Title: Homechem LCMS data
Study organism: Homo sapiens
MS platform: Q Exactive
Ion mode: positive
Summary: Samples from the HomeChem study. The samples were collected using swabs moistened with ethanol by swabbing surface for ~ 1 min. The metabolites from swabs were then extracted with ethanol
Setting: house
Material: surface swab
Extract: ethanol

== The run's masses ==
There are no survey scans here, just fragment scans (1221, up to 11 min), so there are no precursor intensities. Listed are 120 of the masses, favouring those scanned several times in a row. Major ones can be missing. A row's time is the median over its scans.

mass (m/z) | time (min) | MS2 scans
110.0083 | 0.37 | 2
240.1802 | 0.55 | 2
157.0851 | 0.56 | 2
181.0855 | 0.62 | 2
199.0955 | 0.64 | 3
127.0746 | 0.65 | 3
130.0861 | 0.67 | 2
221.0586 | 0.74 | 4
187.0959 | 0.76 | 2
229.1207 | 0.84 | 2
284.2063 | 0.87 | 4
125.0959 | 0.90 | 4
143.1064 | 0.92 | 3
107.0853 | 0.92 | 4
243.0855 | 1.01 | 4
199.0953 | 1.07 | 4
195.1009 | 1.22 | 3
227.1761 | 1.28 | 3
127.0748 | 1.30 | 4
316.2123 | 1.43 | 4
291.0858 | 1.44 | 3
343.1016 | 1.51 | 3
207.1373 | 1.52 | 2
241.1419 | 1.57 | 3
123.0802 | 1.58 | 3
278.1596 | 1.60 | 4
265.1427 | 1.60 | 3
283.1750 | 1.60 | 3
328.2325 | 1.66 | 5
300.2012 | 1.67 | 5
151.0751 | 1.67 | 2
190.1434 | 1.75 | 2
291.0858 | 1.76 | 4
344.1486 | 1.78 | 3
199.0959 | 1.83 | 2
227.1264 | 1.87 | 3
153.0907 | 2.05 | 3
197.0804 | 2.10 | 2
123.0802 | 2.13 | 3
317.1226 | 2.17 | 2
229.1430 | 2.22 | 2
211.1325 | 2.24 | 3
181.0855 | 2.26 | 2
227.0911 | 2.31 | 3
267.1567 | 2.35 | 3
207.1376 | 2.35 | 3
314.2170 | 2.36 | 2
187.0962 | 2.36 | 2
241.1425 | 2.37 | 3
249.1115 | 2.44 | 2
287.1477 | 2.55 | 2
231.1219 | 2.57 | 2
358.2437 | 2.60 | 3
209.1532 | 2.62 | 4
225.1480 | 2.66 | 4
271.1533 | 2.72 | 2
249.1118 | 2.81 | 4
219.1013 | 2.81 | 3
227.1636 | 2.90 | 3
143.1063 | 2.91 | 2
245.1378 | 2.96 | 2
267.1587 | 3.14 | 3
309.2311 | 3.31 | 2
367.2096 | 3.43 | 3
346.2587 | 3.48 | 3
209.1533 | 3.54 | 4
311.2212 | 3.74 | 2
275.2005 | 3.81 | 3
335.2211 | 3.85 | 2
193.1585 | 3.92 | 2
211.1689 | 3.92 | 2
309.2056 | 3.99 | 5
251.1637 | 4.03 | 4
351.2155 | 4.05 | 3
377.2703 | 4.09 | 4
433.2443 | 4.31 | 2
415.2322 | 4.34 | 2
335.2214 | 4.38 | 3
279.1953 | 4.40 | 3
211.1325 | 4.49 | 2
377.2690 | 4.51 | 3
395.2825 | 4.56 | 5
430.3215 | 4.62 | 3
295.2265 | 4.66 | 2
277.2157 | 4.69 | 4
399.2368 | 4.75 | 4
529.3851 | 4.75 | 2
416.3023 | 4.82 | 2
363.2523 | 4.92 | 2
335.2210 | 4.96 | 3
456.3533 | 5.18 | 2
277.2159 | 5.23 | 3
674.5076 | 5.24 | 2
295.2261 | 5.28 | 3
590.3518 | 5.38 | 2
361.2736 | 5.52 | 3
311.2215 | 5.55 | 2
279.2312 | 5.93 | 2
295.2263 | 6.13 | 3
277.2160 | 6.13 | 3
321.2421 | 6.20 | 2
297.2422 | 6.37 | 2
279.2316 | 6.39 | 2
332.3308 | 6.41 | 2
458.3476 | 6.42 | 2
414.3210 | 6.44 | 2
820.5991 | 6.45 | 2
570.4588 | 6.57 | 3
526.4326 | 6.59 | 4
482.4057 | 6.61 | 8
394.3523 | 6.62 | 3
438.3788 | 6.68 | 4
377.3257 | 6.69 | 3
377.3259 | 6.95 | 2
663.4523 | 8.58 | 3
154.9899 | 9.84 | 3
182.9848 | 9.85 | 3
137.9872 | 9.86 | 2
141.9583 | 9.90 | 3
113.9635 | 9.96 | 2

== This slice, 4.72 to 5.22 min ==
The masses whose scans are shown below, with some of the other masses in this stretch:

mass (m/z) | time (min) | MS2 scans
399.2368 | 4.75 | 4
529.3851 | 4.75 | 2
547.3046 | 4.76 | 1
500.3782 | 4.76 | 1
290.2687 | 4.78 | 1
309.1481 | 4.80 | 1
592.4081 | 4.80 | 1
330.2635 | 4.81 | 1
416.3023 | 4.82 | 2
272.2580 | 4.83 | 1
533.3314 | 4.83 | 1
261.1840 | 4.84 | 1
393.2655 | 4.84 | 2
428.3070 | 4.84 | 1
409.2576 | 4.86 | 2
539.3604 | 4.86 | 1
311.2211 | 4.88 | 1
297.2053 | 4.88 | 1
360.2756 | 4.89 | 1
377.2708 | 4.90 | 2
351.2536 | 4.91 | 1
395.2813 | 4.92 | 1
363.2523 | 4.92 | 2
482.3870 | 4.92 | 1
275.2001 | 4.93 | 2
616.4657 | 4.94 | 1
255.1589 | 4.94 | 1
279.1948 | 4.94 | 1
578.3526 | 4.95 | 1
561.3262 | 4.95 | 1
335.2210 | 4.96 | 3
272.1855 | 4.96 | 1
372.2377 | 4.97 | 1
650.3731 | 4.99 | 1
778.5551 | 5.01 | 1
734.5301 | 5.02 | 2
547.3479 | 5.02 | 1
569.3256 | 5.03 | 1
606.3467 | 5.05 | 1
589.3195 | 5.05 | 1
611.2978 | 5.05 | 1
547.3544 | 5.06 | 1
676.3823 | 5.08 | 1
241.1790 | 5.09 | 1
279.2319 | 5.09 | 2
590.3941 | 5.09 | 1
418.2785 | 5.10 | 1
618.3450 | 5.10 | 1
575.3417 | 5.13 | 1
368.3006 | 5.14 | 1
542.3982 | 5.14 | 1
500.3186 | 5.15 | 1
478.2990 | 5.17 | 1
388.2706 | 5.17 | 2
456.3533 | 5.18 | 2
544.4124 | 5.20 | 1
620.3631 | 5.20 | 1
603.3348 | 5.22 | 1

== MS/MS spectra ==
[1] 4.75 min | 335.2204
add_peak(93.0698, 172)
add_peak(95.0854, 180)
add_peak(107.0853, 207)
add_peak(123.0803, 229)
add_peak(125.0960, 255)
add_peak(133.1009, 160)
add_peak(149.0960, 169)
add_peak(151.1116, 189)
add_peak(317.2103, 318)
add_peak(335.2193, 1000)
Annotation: Ion formula C20H31O4+; adduct and structure open. (p = 1.00).
Peak assignments: 335.2193 C20H31O4+ (precursor); 317.2103 C20H29O3+ loss of H2O; 151.1116 C10H15O+; 149.0960 C10H13O+; 133.1009 C10H13+; 125.0960 C8H13O+; 123.0803 C8H11O+; 107.0853 C8H11+; 95.0854 C7H11+; 93.0698 C7H9+

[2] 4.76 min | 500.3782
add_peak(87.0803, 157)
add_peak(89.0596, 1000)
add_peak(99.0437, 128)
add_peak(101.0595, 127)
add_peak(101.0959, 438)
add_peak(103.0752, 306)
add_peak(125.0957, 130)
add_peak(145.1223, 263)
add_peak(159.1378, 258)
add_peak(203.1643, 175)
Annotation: Ion C24H54NO9+, likely [M+NH4]+ of C24H50O9; structure open. (p = 0.89). Class: Organooxygen compounds.
Peak assignments: 203.1643 C11H23O3+; 159.1378 C9H19O2+; 145.1223 C8H17O2+; 125.0957 C8H13O+; 103.0752 C5H11O2+; 101.0959 C6H13O+; 101.0595 C5H9O2+; 99.0437 C5H7O2+; 89.0596 C4H9O2+; 87.0803 C5H11O+

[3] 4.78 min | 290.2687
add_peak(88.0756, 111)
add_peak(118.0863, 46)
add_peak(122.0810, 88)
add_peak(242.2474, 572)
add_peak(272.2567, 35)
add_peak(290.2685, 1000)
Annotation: Ion C16H36NO3+, likely [M+H]+ of C16H35NO3; structure open. (p = 0.80). Class: Organonitrogen compounds.
Peak assignments: 290.2685 C16H36NO3+ (precursor); 242.2474 C15H32NO+ loss of CH4O2; 122.0810 C4H12NO3+; 118.0863 C5H12NO2+; 88.0756 C4H10NO+
Candidates for C16H35NO3 [M+H]+, with the chance of each: N,N-bis(2-hydroxyethyl)dodecan-1-amine oxide, CCCCCCCCCCCC[N+]([O-])(CCO)CCO 46%; other 54%

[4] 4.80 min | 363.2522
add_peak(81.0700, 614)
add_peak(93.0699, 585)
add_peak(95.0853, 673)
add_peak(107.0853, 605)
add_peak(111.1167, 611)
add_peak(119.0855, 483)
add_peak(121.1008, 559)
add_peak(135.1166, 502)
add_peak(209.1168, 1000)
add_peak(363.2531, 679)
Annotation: Ion formula C22H35O4+; adduct and structure open. (p = 0.98).
Peak assignments: 363.2531 C22H35O4+ (precursor); 209.1168 C12H17O3+; 135.1166 C10H15+; 121.1008 C9H13+; 119.0855 C9H11+; 111.1167 C8H15+; 107.0853 C8H11+; 95.0853 C7H11+; 93.0699 C7H9+; 81.0700 C6H9+

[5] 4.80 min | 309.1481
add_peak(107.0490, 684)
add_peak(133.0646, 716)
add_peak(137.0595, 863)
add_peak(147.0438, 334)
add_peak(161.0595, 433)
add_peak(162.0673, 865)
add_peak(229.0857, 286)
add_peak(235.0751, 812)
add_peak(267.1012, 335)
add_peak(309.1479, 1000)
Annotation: Ion formula C20H21O3+; adduct and structure open. (p = 0.98).
Peak assignments: 309.1479 C20H21O3+ (precursor); 267.1012 C17H15O3+ loss of C3H6; 235.0751 C16H11O2+ loss of C4H10O; 229.0857 C14H13O3+ loss of C6H8; 162.0673 C10H10O2+•; 161.0595 C10H9O2+; 147.0438 C9H7O2+; 137.0595 C8H9O2+; 133.0646 C9H9O+; 107.0490 C7H7O+

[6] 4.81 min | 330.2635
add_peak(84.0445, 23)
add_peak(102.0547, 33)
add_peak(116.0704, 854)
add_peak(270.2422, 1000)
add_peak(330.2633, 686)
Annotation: Ion formula C18H36NO4+; adduct and structure open. (p = 1.00). Class: Carboxylic acids and derivatives.
Peak assignments: 330.2633 C18H36NO4+ (precursor); 270.2422 C16H32NO2+ loss of C2H4O2; 116.0704 C5H10NO2+
Candidates for C18H35NO4 [M+H]+, with the chance of each: 3-[2-carboxyethyl(dodecyl)amino]propanoic acid, CCCCCCCCCCCCN(CCC(=O)O)CCC(=O)O 7%; CCCCCCCCCCCCNC(C(=O)O)C(C)OC(C)=O 5%; other 88%

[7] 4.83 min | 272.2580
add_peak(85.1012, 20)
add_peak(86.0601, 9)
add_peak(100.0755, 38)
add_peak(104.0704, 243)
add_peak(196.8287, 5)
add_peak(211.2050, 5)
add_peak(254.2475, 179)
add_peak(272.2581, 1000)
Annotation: Ion C16H34NO2+, likely [M+H]+ of C16H33NO2; structure open. (p = 0.89).
Peak assignments: 272.2581 C16H34NO2+ (precursor); 254.2475 C16H32NO+ loss of H2O; 104.0704 C4H10NO2+; 100.0755 C5H10NO+; 85.1012 C6H13+
Candidates for C16H33NO2 [M+H]+, with the chance of each: 2-(Dodecyldimethylammonio)acetate, CCCCCCCCCCCC[N+](C)(C)CC(=O)[O-] 45%; 4-dodecyl-4-oxidomorpholin-4-ium, CCCCCCCCCCCC[N+]1([O-])CCOCC1 6%; other 49%

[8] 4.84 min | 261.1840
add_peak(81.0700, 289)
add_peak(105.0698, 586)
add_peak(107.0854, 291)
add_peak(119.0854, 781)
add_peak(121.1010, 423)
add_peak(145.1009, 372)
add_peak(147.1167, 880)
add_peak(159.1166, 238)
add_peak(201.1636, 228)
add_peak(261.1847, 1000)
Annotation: Ion formula C17H25O2+; adduct and structure open. (p = 1.00).
Peak assignments: 261.1847 C17H25O2+ (precursor); 201.1636 C15H21+ loss of C2H4O2; 159.1166 C12H15+; 147.1167 C11H15+; 145.1009 C11H13+; 121.1010 C9H13+; 119.0854 C9H11+; 107.0854 C8H11+; 105.0698 C8H9+; 81.0700 C6H9+

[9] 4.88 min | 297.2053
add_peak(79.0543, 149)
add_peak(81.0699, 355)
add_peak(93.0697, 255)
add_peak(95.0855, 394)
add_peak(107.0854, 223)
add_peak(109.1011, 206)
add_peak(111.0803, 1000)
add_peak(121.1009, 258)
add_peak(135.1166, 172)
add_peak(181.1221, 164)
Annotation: Ion formula C17H29O4+; adduct and structure open. (p = 0.97).
Peak assignments: 181.1221 C11H17O2+; 135.1166 C10H15+; 121.1009 C9H13+; 111.0803 C7H11O+; 109.1011 C8H13+; 107.0854 C8H11+; 95.0855 C7H11+; 93.0697 C7H9+; 81.0699 C6H9+; 79.0543 C6H7+

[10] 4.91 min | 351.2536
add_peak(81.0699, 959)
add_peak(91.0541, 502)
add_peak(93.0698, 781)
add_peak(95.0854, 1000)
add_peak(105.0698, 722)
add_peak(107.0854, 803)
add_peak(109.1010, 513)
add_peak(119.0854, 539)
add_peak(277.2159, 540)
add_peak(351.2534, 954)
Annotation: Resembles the [M+H]+ spectrum of FA 18:3;O (m/z 295.2268); the precursor differs by +C3H4O. So [M+H]+ of C21H34O4. The formula is firmer than the structure.
Peak assignments: 351.2534 C21H35O4+ (precursor); 277.2159 C18H29O2+ loss of C3H6O2; 119.0854 C9H11+; 109.1010 C8H13+; 107.0854 C8H11+; 105.0698 C8H9+; 95.0854 C7H11+; 93.0698 C7H9+; 91.0541 C7H7+; 81.0699 C6H9+

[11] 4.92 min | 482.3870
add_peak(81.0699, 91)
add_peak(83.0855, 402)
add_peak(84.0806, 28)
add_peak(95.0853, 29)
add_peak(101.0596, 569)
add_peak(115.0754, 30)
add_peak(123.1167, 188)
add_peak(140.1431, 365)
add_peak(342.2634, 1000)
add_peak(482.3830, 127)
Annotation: By mass alone: 140.1431 C9H18N+, 123.1167 C9H15+, 101.0596 C5H9O2+, 83.0855 C6H11+, 81.0699 C6H9+. No confident formula. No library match.

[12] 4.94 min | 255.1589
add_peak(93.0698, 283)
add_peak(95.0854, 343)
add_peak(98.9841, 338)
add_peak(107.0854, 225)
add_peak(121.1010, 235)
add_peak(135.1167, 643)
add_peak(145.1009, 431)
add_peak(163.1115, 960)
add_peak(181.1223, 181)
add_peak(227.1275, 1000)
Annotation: Ion C14H23O4+, likely [M+H]+ of C14H22O4; structure open. (p = 0.97).
Peak assignments: 227.1275 C12H19O4+ loss of C2H4; 181.1223 C11H17O2+ loss of C3H6O2; 163.1115 C11H15O+ loss of C3H8O3; 145.1009 C11H13+; 135.1167 C10H15+; 121.1010 C9H13+; 107.0854 C8H11+; 95.0854 C7H11+; 93.0698 C7H9+

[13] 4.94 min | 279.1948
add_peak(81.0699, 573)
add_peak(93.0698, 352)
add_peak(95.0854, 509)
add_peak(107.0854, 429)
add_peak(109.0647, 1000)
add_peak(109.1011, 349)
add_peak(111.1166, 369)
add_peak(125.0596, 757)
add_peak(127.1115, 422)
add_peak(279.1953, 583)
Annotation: Ion formula C17H27O3+; adduct and structure open. (p = 1.00).
Peak assignments: 279.1953 C17H27O3+ (precursor); 127.1115 C8H15O+; 125.0596 C7H9O2+; 111.1166 C8H15+; 109.1011 C8H13+; 109.0647 C7H9O+; 107.0854 C8H11+; 95.0854 C7H11+; 93.0698 C7H9+; 81.0699 C6H9+

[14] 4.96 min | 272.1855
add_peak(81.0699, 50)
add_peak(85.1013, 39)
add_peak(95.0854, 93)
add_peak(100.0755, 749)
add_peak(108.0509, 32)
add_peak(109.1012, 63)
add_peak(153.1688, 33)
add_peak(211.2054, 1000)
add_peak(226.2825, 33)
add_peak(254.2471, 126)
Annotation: Ion formula probably C14H26NO4+.

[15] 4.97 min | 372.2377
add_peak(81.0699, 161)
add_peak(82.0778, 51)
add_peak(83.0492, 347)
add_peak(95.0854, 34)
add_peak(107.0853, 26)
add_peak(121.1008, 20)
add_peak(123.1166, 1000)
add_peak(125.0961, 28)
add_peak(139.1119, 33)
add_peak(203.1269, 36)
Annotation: Ion formula C19H34NO6+; adduct and structure open. This scan alone may not settle the call. (p = 0.92).
Peak assignments: 123.1166 C9H15+; 83.0492 C5H7O+; 81.0699 C6H9+

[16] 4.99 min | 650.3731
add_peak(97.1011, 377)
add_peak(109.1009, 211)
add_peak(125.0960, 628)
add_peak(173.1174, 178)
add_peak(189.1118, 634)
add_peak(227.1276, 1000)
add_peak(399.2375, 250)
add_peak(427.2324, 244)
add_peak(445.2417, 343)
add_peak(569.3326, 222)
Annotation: Ion formula probably C31H56NO13+.
Peak assignments: 569.3326 C30H49O10+; 445.2417 C22H37O9+; 427.2324 C22H35O8+; 399.2375 C21H35O7+; 227.1276 C12H19O4+; 189.1118 C9H17O4+; 173.1174 C9H17O3+; 125.0960 C8H13O+; 109.1009 C8H13+; 97.1011 C7H13+

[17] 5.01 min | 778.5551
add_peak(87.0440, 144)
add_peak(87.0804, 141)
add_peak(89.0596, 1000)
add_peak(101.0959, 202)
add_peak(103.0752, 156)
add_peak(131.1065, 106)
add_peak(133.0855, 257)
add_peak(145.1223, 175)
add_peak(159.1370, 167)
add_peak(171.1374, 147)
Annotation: By mass alone: 171.1374 C10H19O2+, 145.1223 C8H17O2+, 133.0855 C6H13O3+, 131.1065 C7H15O2+, 103.0752 C5H11O2+, 101.0959 C6H13O+, 89.0596 C4H9O2+, 87.0804 C5H11O+, 87.0440 C4H7O2+. Possible markers: 133.0855 (polyethylene glycol unit), 89.0596 (polyethylene glycol unit). No confident formula. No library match.

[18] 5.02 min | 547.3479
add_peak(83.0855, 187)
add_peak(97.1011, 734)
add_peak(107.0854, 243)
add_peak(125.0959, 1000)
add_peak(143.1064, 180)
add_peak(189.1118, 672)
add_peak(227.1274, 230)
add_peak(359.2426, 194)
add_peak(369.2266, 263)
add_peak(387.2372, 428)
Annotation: Ion C28H51O10+, likely [M+H]+ of C28H50O10; structure open. (p = 0.84).
Peak assignments: 387.2372 C20H35O7+; 369.2266 C20H33O6+; 359.2426 C19H35O6+; 227.1274 C12H19O4+; 189.1118 C9H17O4+; 143.1064 C8H15O2+; 125.0959 C8H13O+; 107.0854 C8H11+; 97.1011 C7H13+; 83.0855 C6H11+

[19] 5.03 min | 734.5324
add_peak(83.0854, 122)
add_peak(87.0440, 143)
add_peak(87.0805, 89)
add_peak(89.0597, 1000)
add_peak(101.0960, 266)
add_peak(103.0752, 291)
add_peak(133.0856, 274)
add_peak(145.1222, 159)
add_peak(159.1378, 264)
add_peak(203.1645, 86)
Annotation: Ranked ion formulas (unconfirmed): C39H77NO9P+, score 0.76. The first would be C39H76NO9P as [M+H]+. Under C39H77NO9P+: fragment formulas: 203.1645 C11H23O3+, 159.1378 C9H19O2+, 145.1222 C8H17O2+, 103.0752 C5H11O2+, 101.0960 C6H13O+, 87.0805 C5H11O+, 87.0440 C4H7O2+, 83.0854 C6H11+. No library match.

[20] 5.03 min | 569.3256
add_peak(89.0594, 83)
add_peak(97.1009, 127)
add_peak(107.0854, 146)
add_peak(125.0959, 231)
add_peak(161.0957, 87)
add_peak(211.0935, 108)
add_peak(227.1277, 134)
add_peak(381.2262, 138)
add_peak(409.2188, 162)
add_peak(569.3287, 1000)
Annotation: By mass alone: 125.0959 C8H13O+, 107.0854 C8H11+, 97.1009 C7H13+, 89.0594 C4H9O2+. Possible markers: 89.0594 (polyethylene glycol unit). No confident formula. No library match.

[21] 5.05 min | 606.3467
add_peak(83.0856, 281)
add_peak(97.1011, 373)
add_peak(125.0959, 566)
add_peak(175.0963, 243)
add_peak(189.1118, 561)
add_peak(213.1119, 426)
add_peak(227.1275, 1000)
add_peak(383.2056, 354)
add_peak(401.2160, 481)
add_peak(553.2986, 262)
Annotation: Ion formula probably C29H52NO12+.
Peak assignments: 553.2986 C29H45O10+ loss of 2 H2O + NH3; 401.2160 C20H33O8+; 383.2056 C20H31O7+; 227.1275 C12H19O4+; 213.1119 C11H17O4+; 189.1118 C9H17O4+; 175.0963 C8H15O4+; 125.0959 C8H13O+; 97.1011 C7H13+; 83.0856 C6H11+

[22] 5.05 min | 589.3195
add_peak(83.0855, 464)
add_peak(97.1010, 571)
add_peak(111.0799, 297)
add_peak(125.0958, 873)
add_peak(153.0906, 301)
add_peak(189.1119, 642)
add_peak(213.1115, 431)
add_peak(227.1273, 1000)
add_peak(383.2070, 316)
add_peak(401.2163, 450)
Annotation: Ion formula probably C29H49O12+.
Peak assignments: 401.2163 C20H33O8+; 227.1273 C12H19O4+; 213.1115 C11H17O4+; 189.1119 C9H17O4+; 153.0906 C9H13O2+; 125.0958 C8H13O+; 111.0799 C7H11O+; 97.1010 C7H13+; 83.0855 C6H11+

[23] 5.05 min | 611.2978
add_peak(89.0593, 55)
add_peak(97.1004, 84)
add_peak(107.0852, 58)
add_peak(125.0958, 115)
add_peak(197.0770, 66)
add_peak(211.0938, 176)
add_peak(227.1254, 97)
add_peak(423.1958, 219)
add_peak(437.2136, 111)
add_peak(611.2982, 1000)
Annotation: By mass alone: 125.0958 C8H13O+, 107.0852 C8H11+, 89.0593 C4H9O2+. Possible markers: 89.0593 (polyethylene glycol unit). No confident formula. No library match.

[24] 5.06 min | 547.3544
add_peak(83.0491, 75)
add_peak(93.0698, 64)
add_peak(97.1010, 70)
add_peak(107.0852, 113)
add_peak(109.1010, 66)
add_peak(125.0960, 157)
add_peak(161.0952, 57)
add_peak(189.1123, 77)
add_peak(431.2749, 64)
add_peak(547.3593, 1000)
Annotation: By mass alone: 125.0960 C8H13O+, 109.1010 C8H13+, 107.0852 C8H11+, 97.1010 C7H13+, 93.0698 C7H9+, 83.0491 C5H7O+. No confident formula. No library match.

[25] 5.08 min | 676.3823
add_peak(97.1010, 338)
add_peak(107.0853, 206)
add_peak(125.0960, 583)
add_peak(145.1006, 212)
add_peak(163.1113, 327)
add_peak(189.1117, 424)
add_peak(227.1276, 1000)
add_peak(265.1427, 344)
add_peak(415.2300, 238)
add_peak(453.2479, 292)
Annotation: Ranked ion formulas (unconfirmed): C32H58N3O10S+, score 0.73. Under C32H58N3O10S+: peaks explained: 453.2479 C24H37O8+, 265.1427 C15H21O4+, 227.1276 C12H19O4+, 189.1117 C9H17O4+, 163.1113 C11H15O+, 145.1006 C11H13+, 125.0960 C8H13O+, 107.0853 C8H11+, 97.1010 C7H13+. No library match.

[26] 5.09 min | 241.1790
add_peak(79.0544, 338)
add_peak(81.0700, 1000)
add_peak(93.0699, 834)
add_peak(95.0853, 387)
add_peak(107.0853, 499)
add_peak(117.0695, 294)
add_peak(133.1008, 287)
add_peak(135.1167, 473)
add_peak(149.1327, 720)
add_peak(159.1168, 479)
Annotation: Tentatively the lipid FA 12:2;O ethyl ester (C14H24O3, [M+H]+). (p = 0.58).
Peak assignments: 159.1168 C12H15+; 149.1327 C11H17+ loss of C3H8O3; 135.1167 C10H15+; 117.0695 C9H9+; 107.0853 C8H11+; 95.0853 C7H11+; 93.0699 C7H9+; 81.0700 C6H9+; 79.0544 C6H7+

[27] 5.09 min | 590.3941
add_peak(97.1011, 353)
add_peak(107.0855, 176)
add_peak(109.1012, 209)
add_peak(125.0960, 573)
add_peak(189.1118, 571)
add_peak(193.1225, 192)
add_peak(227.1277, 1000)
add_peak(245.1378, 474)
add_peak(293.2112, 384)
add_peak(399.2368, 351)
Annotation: By mass alone: 125.0960 C8H13O+, 109.1012 C8H13+, 107.0855 C8H11+, 97.1011 C7H13+. No confident formula. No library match.

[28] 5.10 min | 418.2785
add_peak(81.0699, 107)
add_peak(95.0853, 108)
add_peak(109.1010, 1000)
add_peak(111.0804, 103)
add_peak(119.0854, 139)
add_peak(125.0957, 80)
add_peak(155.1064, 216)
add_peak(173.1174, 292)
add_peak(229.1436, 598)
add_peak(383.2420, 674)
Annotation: Ion formula probably C21H40NO7+. (p = 0.56).
Peak assignments: 383.2420 C21H35O6+ loss of H2O + NH3; 229.1436 C12H21O4+; 173.1174 C9H17O3+; 155.1064 C9H15O2+; 125.0957 C8H13O+; 119.0854 C9H11+; 111.0804 C7H11O+; 109.1010 C8H13+; 95.0853 C7H11+; 81.0699 C6H9+

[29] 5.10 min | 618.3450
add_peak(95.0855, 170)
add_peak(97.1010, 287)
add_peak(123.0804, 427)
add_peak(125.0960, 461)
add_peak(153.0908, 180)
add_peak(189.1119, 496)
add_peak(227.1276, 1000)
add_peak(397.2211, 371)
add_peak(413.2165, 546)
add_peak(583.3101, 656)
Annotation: Ion formula probably C30H52NO12+. This ion alone may not settle the call. (p = 0.50).
Peak assignments: 583.3101 C30H47O11+ loss of H2O + NH3; 413.2165 C21H33O8+; 397.2211 C21H33O7+; 227.1276 C12H19O4+; 189.1119 C9H17O4+; 153.0908 C9H13O2+; 125.0960 C8H13O+; 123.0804 C8H11O+; 97.1010 C7H13+; 95.0855 C7H11+

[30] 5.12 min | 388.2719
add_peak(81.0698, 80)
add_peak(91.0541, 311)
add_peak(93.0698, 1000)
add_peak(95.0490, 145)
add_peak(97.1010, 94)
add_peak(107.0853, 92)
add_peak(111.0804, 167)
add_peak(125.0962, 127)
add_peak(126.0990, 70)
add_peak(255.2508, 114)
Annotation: By mass alone: 125.0962 C8H13O+, 111.0804 C7H11O+, 107.0853 C8H11+, 97.1010 C7H13+, 95.0490 C6H7O+, 93.0698 C7H9+, 91.0541 C7H7+, 81.0698 C6H9+. Possible markers: 91.0541 (benzyl or tropylium). No confident formula. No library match.

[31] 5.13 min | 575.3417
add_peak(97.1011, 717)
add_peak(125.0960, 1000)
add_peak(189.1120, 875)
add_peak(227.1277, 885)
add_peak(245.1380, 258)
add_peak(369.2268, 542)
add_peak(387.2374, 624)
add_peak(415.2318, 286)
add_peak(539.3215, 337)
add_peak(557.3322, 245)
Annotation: Ion formula probably C29H51O11+.
Peak assignments: 557.3322 C29H49O10+ loss of H2O; 539.3215 C29H47O9+ loss of 2 H2O; 415.2318 C21H35O8+; 387.2374 C20H35O7+; 369.2268 C20H33O6+; 245.1380 C12H21O5+; 227.1277 C12H19O4+; 189.1120 C9H17O4+; 125.0960 C8H13O+; 97.1011 C7H13+

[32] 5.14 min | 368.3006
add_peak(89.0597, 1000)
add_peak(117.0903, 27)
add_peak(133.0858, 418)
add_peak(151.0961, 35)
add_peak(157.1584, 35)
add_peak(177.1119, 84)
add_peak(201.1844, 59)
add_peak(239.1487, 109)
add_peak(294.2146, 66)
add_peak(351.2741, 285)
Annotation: [M+NH4]+ of C18H38O6; best candidate, uncertain: 3,6,9,12,15-Pentaoxatricosan-1-ol, CCCCCCCCOCCOCCOCCOCCOCCO. (p = 0.70). Class: Organooxygen compounds.
Peak assignments: 351.2741 C18H39O6+ loss of NH3; 239.1487 C10H23O6+; 201.1844 C12H25O2+; 177.1119 C8H17O4+; 133.0858 C6H13O3+; 89.0597 C4H9O2+
Candidates for C18H38O6 [M+NH4]+, with the chance of each: 3,6,9,12,15-Pentaoxatricosan-1-ol, CCCCCCCCOCCOCCOCCOCCOCCO 70%; other 30%

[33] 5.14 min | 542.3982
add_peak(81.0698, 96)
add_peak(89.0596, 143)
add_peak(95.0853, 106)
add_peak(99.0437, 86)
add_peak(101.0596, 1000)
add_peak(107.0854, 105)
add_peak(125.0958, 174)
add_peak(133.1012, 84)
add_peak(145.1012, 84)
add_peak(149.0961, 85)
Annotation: Ranked ion formulas (unconfirmed): C37H52NO2+, score 0.87. Under C37H52NO2+: fragment formulas: 149.0961 C10H13O+, 145.1012 C11H13+, 133.1012 C10H13+, 125.0958 C8H13O+, 107.0854 C8H11+, 101.0596 C5H9O2+, 99.0437 C5H7O2+, 95.0853 C7H11+, 81.0698 C6H9+. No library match.

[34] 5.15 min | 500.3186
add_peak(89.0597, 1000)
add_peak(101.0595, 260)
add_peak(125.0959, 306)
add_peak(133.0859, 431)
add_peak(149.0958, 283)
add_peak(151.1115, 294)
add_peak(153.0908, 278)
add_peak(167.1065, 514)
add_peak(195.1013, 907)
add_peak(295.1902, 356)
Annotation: By mass alone: 167.1065 C10H15O2+, 153.0908 C9H13O2+, 151.1115 C10H15O+, 149.0958 C10H13O+, 133.0859 C6H13O3+, 125.0959 C8H13O+, 101.0595 C5H9O2+, 89.0597 C4H9O2+. Possible markers: 133.0859 (polyethylene glycol unit), 89.0597 (polyethylene glycol unit). No confident formula. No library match.

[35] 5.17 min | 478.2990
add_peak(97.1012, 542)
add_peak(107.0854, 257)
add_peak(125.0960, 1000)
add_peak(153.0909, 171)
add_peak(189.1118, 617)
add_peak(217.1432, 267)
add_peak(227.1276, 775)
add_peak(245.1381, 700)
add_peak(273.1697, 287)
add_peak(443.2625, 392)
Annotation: Ion C23H44NO9+, likely [M+NH4]+ of C23H40O9; structure open. (p = 0.99). Class: Glycerolipids.
Peak assignments: 443.2625 C23H39O8+ loss of H2O + NH3; 273.1697 C14H25O5+; 245.1381 C12H21O5+; 227.1276 C12H19O4+; 217.1432 C11H21O4+; 189.1118 C9H17O4+; 153.0909 C9H13O2+; 125.0960 C8H13O+; 107.0854 C8H11+; 97.1012 C7H13+
Candidates for C23H40O9 [M+NH4]+, with the chance of each: CCOC(=O)CCCCCCCC(=O)OCC(O)COC(=O)CCCCCCCC(=O)O (in silico) 8%; CCOC(=O)CCCCCCCC(=O)OCC(CO)OC(=O)CCCCCCCC(=O)O (in silico) 6%; CCOC(=O)CCCCCCCC(=O)OC(CO)COC(=O)CCCCCCCC(=O)O (in silico) 3%; other 83%

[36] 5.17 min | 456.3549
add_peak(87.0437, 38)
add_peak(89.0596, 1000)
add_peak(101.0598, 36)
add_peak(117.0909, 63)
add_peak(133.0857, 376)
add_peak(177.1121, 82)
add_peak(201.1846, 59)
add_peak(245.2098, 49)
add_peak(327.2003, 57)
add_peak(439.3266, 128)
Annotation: By mass alone: 133.0857 C6H13O3+, 117.0909 C6H13O2+, 89.0596 C4H9O2+. Possible markers: 133.0857 (polyethylene glycol unit), 89.0596 (polyethylene glycol unit). No confident formula. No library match.

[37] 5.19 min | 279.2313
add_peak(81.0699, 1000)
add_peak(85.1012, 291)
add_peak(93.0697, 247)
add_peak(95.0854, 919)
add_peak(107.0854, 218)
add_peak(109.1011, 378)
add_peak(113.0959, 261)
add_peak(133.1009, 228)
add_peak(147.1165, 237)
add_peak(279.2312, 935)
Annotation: Ion formula C18H31O2+; adduct and structure open. (p = 1.00).
Peak assignments: 279.2312 C18H31O2+ (precursor); 147.1165 C11H15+; 133.1009 C10H13+; 113.0959 C7H13O+; 109.1011 C8H13+; 107.0854 C8H11+; 95.0854 C7H11+; 93.0697 C7H9+; 85.1012 C6H13+; 81.0699 C6H9+

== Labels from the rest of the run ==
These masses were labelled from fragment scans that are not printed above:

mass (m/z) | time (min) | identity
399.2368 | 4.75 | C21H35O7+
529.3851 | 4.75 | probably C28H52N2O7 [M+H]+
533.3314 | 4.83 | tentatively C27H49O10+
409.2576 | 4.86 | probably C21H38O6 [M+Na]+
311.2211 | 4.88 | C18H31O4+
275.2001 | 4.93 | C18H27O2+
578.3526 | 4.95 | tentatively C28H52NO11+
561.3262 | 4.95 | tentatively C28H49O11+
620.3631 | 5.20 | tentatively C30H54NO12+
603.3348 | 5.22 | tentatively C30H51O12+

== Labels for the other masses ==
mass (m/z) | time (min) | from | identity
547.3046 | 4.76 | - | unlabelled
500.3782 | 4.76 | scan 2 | probably C24H50O9 [M+NH4]+
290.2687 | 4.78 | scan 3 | probably C16H35NO3 [M+H]+
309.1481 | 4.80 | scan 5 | C20H21O3+
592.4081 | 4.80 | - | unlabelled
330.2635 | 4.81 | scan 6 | C18H36NO4+
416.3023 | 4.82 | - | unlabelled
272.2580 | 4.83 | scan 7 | probably C16H33NO2 [M+H]+
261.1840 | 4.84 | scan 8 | C17H25O2+
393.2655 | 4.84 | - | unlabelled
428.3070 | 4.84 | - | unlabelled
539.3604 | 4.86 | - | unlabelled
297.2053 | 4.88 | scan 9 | C17H29O4+
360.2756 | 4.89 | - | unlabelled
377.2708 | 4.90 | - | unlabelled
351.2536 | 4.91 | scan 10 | probably C21H34O4 [M+H]+
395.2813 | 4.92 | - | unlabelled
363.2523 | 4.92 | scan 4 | C22H35O4+
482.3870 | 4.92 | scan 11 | unlabelled
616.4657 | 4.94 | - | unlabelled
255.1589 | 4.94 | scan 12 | probably C14H22O4 [M+H]+
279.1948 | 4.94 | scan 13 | C17H27O3+
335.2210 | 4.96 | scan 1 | C20H31O4+
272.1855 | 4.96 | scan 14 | tentatively C14H26NO4+
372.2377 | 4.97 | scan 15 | probably C19H34NO6+
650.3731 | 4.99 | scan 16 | tentatively C31H56NO13+
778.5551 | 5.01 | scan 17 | unlabelled
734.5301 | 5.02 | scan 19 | unlabelled
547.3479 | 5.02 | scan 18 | probably C28H50O10 [M+H]+
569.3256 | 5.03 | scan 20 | unlabelled
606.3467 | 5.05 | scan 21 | tentatively C29H52NO12+
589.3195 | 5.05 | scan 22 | tentatively C29H49O12+
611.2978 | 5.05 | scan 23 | unlabelled
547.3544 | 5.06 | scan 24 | unlabelled
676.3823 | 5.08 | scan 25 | unlabelled
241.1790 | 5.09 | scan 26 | tentatively FA 12:2;O ethyl ester, C14H24O3 [M+H]+
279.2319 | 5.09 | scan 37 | C18H31O2+
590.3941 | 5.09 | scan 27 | unlabelled
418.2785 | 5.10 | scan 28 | tentatively C21H40NO7+
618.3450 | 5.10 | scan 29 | tentatively C30H52NO12+
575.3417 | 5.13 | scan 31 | tentatively C29H51O11+
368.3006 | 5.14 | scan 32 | tentatively 3,6,9,12,15-Pentaoxatricosan-1-ol, C18H38O6 [M+NH4]+, usually a lab contaminant
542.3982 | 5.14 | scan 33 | unlabelled
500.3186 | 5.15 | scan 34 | unlabelled
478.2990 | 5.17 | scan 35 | probably C23H40O9 [M+NH4]+
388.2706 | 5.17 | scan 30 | unlabelled
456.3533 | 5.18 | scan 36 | unlabelled
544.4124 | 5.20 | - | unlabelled